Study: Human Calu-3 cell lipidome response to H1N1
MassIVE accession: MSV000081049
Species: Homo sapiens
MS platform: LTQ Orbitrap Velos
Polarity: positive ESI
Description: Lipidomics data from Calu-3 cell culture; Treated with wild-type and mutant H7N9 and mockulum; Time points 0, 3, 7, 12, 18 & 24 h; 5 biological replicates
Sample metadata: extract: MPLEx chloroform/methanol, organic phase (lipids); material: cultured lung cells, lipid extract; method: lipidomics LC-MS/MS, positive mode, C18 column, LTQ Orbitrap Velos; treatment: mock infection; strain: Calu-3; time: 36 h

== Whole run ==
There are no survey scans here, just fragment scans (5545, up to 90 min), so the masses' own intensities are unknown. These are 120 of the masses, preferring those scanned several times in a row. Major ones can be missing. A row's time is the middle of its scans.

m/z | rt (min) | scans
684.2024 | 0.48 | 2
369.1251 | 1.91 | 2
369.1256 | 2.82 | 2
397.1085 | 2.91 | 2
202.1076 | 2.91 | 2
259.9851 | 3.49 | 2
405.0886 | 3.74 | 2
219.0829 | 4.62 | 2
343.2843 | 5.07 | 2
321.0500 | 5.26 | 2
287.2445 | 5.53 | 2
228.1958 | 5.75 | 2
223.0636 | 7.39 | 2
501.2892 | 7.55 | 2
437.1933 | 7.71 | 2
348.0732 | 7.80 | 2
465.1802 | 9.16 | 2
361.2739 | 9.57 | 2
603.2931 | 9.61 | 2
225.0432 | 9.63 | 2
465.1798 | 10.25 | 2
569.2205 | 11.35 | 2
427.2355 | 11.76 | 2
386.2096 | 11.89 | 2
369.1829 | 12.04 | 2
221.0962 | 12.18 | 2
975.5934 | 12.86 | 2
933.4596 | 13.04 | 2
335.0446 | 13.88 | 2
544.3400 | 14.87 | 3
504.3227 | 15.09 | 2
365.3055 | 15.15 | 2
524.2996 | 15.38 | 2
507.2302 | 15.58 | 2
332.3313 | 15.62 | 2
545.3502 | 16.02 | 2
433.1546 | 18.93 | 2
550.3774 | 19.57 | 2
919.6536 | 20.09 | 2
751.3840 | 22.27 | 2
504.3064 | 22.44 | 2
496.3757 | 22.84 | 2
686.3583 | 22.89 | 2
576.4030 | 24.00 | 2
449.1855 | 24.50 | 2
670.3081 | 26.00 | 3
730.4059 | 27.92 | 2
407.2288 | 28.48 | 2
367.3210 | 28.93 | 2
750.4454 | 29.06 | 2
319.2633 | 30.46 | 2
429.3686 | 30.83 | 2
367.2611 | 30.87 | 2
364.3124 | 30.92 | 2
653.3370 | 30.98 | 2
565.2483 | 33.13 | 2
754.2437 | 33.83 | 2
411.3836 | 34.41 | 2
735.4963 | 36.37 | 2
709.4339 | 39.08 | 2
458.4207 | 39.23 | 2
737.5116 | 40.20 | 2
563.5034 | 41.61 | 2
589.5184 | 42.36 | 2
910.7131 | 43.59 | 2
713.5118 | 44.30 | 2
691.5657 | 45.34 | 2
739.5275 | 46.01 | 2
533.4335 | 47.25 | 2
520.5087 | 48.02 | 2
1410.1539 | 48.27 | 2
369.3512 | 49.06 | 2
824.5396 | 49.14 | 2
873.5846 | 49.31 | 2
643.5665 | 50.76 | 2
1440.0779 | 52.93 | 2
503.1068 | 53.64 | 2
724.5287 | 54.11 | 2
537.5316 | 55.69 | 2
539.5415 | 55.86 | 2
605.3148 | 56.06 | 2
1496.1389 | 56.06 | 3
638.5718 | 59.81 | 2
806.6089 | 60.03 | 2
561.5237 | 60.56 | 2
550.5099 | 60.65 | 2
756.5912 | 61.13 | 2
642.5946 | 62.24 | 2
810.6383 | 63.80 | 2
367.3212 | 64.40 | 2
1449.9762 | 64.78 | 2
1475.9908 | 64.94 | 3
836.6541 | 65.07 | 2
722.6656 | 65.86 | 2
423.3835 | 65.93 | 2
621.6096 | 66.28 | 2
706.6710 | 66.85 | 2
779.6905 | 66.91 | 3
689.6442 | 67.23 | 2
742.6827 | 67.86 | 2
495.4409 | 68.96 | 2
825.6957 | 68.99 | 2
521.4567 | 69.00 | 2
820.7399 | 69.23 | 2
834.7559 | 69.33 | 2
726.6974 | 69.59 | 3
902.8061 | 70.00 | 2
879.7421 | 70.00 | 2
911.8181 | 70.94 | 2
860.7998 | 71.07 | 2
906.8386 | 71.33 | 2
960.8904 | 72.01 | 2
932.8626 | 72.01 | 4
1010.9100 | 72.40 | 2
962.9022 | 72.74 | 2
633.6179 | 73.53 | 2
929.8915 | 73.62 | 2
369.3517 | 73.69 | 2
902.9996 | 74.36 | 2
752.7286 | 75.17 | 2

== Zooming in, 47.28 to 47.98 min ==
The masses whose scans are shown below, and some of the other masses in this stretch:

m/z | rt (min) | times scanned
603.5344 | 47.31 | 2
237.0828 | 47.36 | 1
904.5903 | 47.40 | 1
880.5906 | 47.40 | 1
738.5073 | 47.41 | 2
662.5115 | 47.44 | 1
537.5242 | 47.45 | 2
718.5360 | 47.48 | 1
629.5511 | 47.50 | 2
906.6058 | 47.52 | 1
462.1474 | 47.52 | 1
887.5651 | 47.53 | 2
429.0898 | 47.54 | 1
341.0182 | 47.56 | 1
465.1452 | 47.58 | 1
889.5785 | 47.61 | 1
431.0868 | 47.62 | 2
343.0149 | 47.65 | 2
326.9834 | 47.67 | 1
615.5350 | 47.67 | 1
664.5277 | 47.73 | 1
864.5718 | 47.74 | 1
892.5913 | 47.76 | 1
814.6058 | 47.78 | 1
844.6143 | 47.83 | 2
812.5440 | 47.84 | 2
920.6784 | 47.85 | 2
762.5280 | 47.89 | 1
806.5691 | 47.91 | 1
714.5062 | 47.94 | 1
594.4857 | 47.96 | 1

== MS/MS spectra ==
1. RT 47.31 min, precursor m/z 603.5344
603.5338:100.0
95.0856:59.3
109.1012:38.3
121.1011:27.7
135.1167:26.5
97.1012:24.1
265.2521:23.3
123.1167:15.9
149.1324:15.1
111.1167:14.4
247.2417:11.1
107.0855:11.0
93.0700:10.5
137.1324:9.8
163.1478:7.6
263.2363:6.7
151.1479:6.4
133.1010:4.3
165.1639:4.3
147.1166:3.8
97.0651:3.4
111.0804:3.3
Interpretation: Ion C39H71O4+, likely [M+H-H2O]+ of C39H72O5; structure open. Class: Glycerolipids.
Fragment ions: 93.0700 = C7H9+; 95.0856 = C7H11+; 97.0651 = C6H9O+; 97.1012 = C7H13+; 107.0855 = C8H11+; 109.1012 = C8H13+; 111.0804 = C7H11O+; 111.1167 = C8H15+; 121.1011 = C9H13+; 123.1167 = C9H15+; 133.1010 = C10H13+; 135.1167 = C10H15+; 137.1324 = C10H17+; 147.1166 = C11H15+; 149.1324 = C11H17+; 151.1479 = C11H19+; 163.1478 = C12H19+; 165.1639 = C12H21+; 247.2417 = C18H31+; 263.2363 = C18H31O+; 265.2521 = C18H33O+; 603.5338 = C39H71O4+ precursor

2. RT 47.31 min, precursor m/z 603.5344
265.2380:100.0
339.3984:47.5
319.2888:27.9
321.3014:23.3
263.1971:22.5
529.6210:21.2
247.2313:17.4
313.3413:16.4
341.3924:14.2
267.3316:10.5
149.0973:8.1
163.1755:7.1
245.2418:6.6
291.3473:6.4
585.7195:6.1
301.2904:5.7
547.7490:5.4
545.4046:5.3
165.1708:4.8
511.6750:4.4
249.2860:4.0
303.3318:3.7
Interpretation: Ion formula C39H71O4+; adduct and structure open. This scan alone may not settle the call.

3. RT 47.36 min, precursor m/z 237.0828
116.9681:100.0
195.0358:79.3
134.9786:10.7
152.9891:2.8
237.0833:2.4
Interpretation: Likely inorganic or metal-containing ion.

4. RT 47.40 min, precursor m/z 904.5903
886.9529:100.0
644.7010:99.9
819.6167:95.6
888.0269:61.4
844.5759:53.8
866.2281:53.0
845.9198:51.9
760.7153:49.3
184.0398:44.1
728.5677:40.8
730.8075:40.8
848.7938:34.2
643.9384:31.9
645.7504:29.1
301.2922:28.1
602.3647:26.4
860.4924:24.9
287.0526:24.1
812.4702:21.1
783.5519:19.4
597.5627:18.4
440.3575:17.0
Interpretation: Ion formula probably C47H87NO13P+.

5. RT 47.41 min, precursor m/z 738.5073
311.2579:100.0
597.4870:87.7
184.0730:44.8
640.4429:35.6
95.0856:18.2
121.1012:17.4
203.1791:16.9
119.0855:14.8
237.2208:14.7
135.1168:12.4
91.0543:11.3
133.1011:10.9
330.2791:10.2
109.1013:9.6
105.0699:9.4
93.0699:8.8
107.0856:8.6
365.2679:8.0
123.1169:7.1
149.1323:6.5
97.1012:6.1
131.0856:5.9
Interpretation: Ion formula C41H73NO8P+; adduct and structure open. Class: Glycerophospholipids.
Fragment ions: 91.0543 = C7H7+; 93.0699 = C7H9+; 95.0856 = C7H11+; 97.1012 = C7H13+; 105.0699 = C8H9+; 107.0856 = C8H11+; 109.1013 = C8H13+; 119.0855 = C9H11+; 121.1012 = C9H13+; 123.1169 = C9H15+; 131.0856 = C10H11+; 133.1011 = C10H13+; 135.1168 = C10H15+; 149.1323 = C11H17+; 184.0730 = C5H15NO4P+; 203.1791 = C15H23+; 237.2208 = C16H29O+; 311.2579 = C19H35O3+; 330.2791 = C22H36NO+; 365.2679 = C22H37O4+; 597.4870 = C39H65O4+

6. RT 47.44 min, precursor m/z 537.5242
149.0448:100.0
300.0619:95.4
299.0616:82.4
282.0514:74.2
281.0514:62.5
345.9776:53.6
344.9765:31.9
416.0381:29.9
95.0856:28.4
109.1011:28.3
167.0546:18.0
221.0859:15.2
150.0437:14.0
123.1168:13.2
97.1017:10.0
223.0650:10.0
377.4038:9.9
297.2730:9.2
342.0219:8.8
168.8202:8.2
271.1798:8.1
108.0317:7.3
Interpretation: Low-mass fragments fit 123.1168 C9H15+, 109.1011 C8H13+, 97.1017 C7H13+, 95.0856 C7H11+.

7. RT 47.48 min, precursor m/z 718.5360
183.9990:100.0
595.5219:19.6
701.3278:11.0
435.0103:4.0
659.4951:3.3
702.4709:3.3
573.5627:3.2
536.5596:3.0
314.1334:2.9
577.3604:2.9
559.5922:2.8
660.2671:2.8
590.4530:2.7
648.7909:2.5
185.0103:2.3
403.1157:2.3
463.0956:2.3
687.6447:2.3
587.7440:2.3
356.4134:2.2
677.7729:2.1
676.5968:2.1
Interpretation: Ion formula probably C39H77NO8P+. This scan alone may not settle the call.

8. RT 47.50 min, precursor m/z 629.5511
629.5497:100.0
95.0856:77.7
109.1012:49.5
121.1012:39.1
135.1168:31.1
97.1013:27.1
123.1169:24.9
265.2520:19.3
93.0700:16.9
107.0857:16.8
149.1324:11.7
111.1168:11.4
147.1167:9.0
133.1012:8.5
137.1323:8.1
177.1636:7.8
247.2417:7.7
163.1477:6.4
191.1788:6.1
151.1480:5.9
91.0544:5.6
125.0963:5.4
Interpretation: Ion formula probably C41H73O4+.
Fragment ions: 91.0544 = C7H7+; 93.0700 = C7H9+; 95.0856 = C7H11+; 97.1013 = C7H13+; 107.0857 = C8H11+; 109.1012 = C8H13+; 111.1168 = C8H15+; 121.1012 = C9H13+; 123.1169 = C9H15+; 125.0963 = C8H13O+; 133.1012 = C10H13+; 135.1168 = C10H15+; 137.1323 = C10H17+; 147.1167 = C11H15+; 149.1324 = C11H17+; 151.1480 = C11H19+; 163.1477 = C12H19+; 177.1636 = C13H21+; 191.1788 = C14H23+; 247.2417 = C18H31+; 265.2520 = C18H33O+; 629.5497 = C41H73O4+ precursor

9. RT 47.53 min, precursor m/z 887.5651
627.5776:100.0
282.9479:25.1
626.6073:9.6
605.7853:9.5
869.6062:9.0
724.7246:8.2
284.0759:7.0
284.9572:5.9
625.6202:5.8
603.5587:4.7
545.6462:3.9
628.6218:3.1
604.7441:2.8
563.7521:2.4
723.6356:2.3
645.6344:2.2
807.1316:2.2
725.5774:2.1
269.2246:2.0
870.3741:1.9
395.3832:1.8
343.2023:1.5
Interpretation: Ion formula probably C45H85NaO13P+. This scan alone may not settle the call.

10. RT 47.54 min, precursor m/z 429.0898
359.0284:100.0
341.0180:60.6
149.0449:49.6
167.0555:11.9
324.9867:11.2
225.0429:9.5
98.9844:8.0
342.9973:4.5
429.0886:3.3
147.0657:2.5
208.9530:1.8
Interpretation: Likely siloxane background ion.

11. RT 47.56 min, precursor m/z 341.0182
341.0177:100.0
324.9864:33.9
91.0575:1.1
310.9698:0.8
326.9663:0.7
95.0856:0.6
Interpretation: Tentative formulas, best first: C14H14ClN2O2S2+ 0.37.

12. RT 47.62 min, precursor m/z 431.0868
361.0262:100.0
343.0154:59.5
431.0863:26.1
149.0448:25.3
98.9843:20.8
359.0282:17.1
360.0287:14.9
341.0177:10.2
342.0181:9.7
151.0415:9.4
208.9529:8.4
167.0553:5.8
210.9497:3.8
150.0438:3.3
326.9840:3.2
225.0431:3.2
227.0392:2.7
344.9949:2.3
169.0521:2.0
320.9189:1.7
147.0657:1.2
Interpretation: Likely metal adduct ion.

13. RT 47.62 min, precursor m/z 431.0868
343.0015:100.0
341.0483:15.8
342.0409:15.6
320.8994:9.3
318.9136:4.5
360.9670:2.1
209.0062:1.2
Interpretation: Likely inorganic or metal-containing ion. This scan alone may not settle the call.

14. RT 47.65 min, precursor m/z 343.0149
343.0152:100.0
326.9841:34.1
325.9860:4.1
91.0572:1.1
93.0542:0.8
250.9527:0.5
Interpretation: Tentative formulas, best first: C13H12ClN2O5S+ 0.49.

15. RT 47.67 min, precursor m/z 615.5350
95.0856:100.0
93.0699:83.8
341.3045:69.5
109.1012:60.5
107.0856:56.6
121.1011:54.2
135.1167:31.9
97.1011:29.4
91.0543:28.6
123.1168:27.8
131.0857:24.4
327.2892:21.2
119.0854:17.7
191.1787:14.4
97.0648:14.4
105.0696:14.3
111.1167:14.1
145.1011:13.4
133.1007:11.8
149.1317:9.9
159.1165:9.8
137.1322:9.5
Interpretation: Ion formula probably C40H71O4+.
Fragment ions: 91.0543 = C7H7+; 93.0699 = C7H9+; 95.0856 = C7H11+; 97.0648 = C6H9O+; 97.1011 = C7H13+; 105.0696 = C8H9+; 107.0856 = C8H11+; 109.1012 = C8H13+; 111.1167 = C8H15+; 119.0854 = C9H11+; 121.1011 = C9H13+; 123.1168 = C9H15+; 131.0857 = C10H11+; 133.1007 = C10H13+; 135.1167 = C10H15+; 137.1322 = C10H17+; 145.1011 = C11H13+; 149.1317 = C11H17+; 159.1165 = C12H15+; 191.1787 = C14H23+; 327.2892 = C20H39O3+; 341.3045 = C21H41O3+

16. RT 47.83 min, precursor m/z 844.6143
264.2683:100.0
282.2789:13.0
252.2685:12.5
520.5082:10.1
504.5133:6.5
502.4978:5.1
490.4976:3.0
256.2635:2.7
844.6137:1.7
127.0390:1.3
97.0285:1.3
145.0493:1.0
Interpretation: Ion C46H86NO12+, likely [M+H-H2O]+ of C46H87NO13; structure open. Class: Sphingolipids.
Fragment ions: 252.2685 = C17H34N+; 264.2683 = C18H34N+; 282.2789 = C18H36NO+; 502.4978 = C34H64NO+; 504.5133 = C34H66NO+; 520.5082 = C34H66NO2+; 844.6137 = C46H86NO12+ precursor

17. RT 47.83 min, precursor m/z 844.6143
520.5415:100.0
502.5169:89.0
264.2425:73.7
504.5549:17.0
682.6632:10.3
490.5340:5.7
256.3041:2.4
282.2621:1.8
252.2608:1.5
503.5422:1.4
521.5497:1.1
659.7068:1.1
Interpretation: Ion formula C46H86NO12+; adduct and structure open. This scan alone may not settle the call.

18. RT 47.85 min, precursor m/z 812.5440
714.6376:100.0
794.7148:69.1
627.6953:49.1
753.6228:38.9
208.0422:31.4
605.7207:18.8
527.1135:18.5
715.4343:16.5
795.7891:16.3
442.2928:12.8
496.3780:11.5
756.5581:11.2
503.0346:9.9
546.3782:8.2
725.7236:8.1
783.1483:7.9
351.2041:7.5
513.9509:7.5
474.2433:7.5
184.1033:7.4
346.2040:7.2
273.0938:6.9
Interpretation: Ion formula probably C44H79NO10P+. Some main peaks are unassigned, so the spectrum may be mixed.

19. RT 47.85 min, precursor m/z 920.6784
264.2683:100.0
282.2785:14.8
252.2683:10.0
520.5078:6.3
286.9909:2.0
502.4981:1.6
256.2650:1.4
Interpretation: Ion C48H94N3O13+, likely [M+NH4]+ of C48H90N2O13; structure open.
Fragment ions: 252.2683 = C17H34N+; 264.2683 = C18H34N+; 282.2785 = C18H36NO+; 520.5078 = C34H66NO2+
Chance of each structure for C48H90N2O13 [M+NH4]+: CCCCCCCCCCCCCC=CC(O)C(COC1OC(CO)C(OC2OC(CO)C(O)C(O)C2NC(C)=O)C(O)C1O)NC(=O)CCCCCCCCCCCCCCC (in silico) 0.09; CCCCCCCCCCCCCC=CC(O)C(COC1OC(CO)C(OC2OC(CO)C(O)C(O)C2O)C(O)C1NC(C)=O)NC(=O)CCCCCCCCCCCCCCC 0.03; none of these 0.88

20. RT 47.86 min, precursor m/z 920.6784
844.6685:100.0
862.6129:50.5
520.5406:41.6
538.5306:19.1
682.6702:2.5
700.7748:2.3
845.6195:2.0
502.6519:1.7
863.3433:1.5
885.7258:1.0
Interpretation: Ion formula probably C48H94N3O13+. This scan alone may not settle the call.

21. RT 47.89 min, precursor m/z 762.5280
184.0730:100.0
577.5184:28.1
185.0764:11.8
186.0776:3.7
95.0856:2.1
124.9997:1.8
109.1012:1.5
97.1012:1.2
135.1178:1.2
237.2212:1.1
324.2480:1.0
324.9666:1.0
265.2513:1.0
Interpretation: Ion C40H77NO10P+, likely [M+H]+ of C40H76NO10P; structure open. Class: Glycerophospholipids.
Fragment ions: 184.0730 = C5H15NO4P+; 577.5184 = C37H69O4+

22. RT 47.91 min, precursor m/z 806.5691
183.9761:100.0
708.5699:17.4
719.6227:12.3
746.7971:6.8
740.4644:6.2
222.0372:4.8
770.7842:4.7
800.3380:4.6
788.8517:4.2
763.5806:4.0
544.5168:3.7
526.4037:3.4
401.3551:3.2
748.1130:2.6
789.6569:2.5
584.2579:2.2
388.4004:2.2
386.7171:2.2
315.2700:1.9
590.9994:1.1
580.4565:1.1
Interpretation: Ion C46H81NO8P+, likely [M+H]+ of C46H80NO8P; structure open.
Fragment ions: 222.0372 = C3H13NO8P+; 708.5699 = C42H79NO5P+ (C4H2O3 lost)

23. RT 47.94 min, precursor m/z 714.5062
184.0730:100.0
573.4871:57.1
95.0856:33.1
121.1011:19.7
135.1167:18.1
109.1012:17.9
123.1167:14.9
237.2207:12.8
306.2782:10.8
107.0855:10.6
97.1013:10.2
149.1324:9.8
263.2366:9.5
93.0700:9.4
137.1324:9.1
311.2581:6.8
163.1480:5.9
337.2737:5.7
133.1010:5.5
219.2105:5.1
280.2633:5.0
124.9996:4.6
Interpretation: Ion formula C39H73NO8P+; adduct and structure open. Class: Glycerophospholipids.
Fragment ions: 93.0700 = C7H9+; 95.0856 = C7H11+; 97.1013 = C7H13+; 107.0855 = C8H11+; 109.1012 = C8H13+; 121.1011 = C9H13+; 123.1167 = C9H15+; 124.9996 = C2H6O4P+; 133.1010 = C10H13+; 135.1167 = C10H15+; 137.1324 = C10H17+; 149.1324 = C11H17+; 163.1480 = C12H19+; 184.0730 = C5H15NO4P+; 219.2105 = C16H27+; 237.2207 = C16H29O+; 263.2366 = C18H31O+; 280.2633 = C18H34NO+; 306.2782 = C20H36NO+; 311.2581 = C19H35O3+; 337.2737 = C21H37O3+; 573.4871 = C37H65O4+

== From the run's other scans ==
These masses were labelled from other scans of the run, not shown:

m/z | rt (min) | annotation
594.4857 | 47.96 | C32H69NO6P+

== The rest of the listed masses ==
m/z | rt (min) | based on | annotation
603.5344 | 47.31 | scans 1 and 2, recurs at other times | probably C39H72O5 [M+H-H2O]+ (perhaps background, or a peak's tail)
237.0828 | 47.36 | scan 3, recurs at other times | probably an inorganic or metal-containing ion (perhaps background, or a peak's tail)
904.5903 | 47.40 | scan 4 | tentatively C47H87NO13P+
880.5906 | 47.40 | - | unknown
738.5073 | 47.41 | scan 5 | C41H73NO8P+
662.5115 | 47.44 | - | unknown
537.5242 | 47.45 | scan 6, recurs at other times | unknown (perhaps background, or a peak's tail)
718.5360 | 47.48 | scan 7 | tentatively C39H77NO8P+
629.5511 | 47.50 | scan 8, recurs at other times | tentatively C41H73O4+ (perhaps background, or a peak's tail)
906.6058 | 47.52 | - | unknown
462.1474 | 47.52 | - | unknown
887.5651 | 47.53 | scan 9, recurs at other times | tentatively C45H85NaO13P+ (perhaps background, or a peak's tail)
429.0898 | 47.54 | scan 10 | probably a siloxane background ion
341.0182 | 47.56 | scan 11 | unknown
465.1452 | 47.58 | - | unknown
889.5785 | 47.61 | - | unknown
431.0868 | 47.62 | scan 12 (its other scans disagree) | probably a metal adduct ion
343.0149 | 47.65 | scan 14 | unknown
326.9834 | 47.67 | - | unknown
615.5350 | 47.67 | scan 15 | tentatively C40H71O4+
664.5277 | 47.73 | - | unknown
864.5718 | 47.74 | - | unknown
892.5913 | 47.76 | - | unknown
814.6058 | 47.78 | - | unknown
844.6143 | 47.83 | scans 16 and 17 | probably C46H87NO13 [M+H-H2O]+
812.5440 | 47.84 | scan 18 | tentatively C44H79NO10P+ (the spectrum may be mixed)
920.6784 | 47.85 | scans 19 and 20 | probably C48H90N2O13 [M+NH4]+
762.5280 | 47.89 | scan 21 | probably C40H76NO10P [M+H]+
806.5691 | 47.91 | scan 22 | probably C46H80NO8P [M+H]+
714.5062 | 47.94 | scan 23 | C39H73NO8P+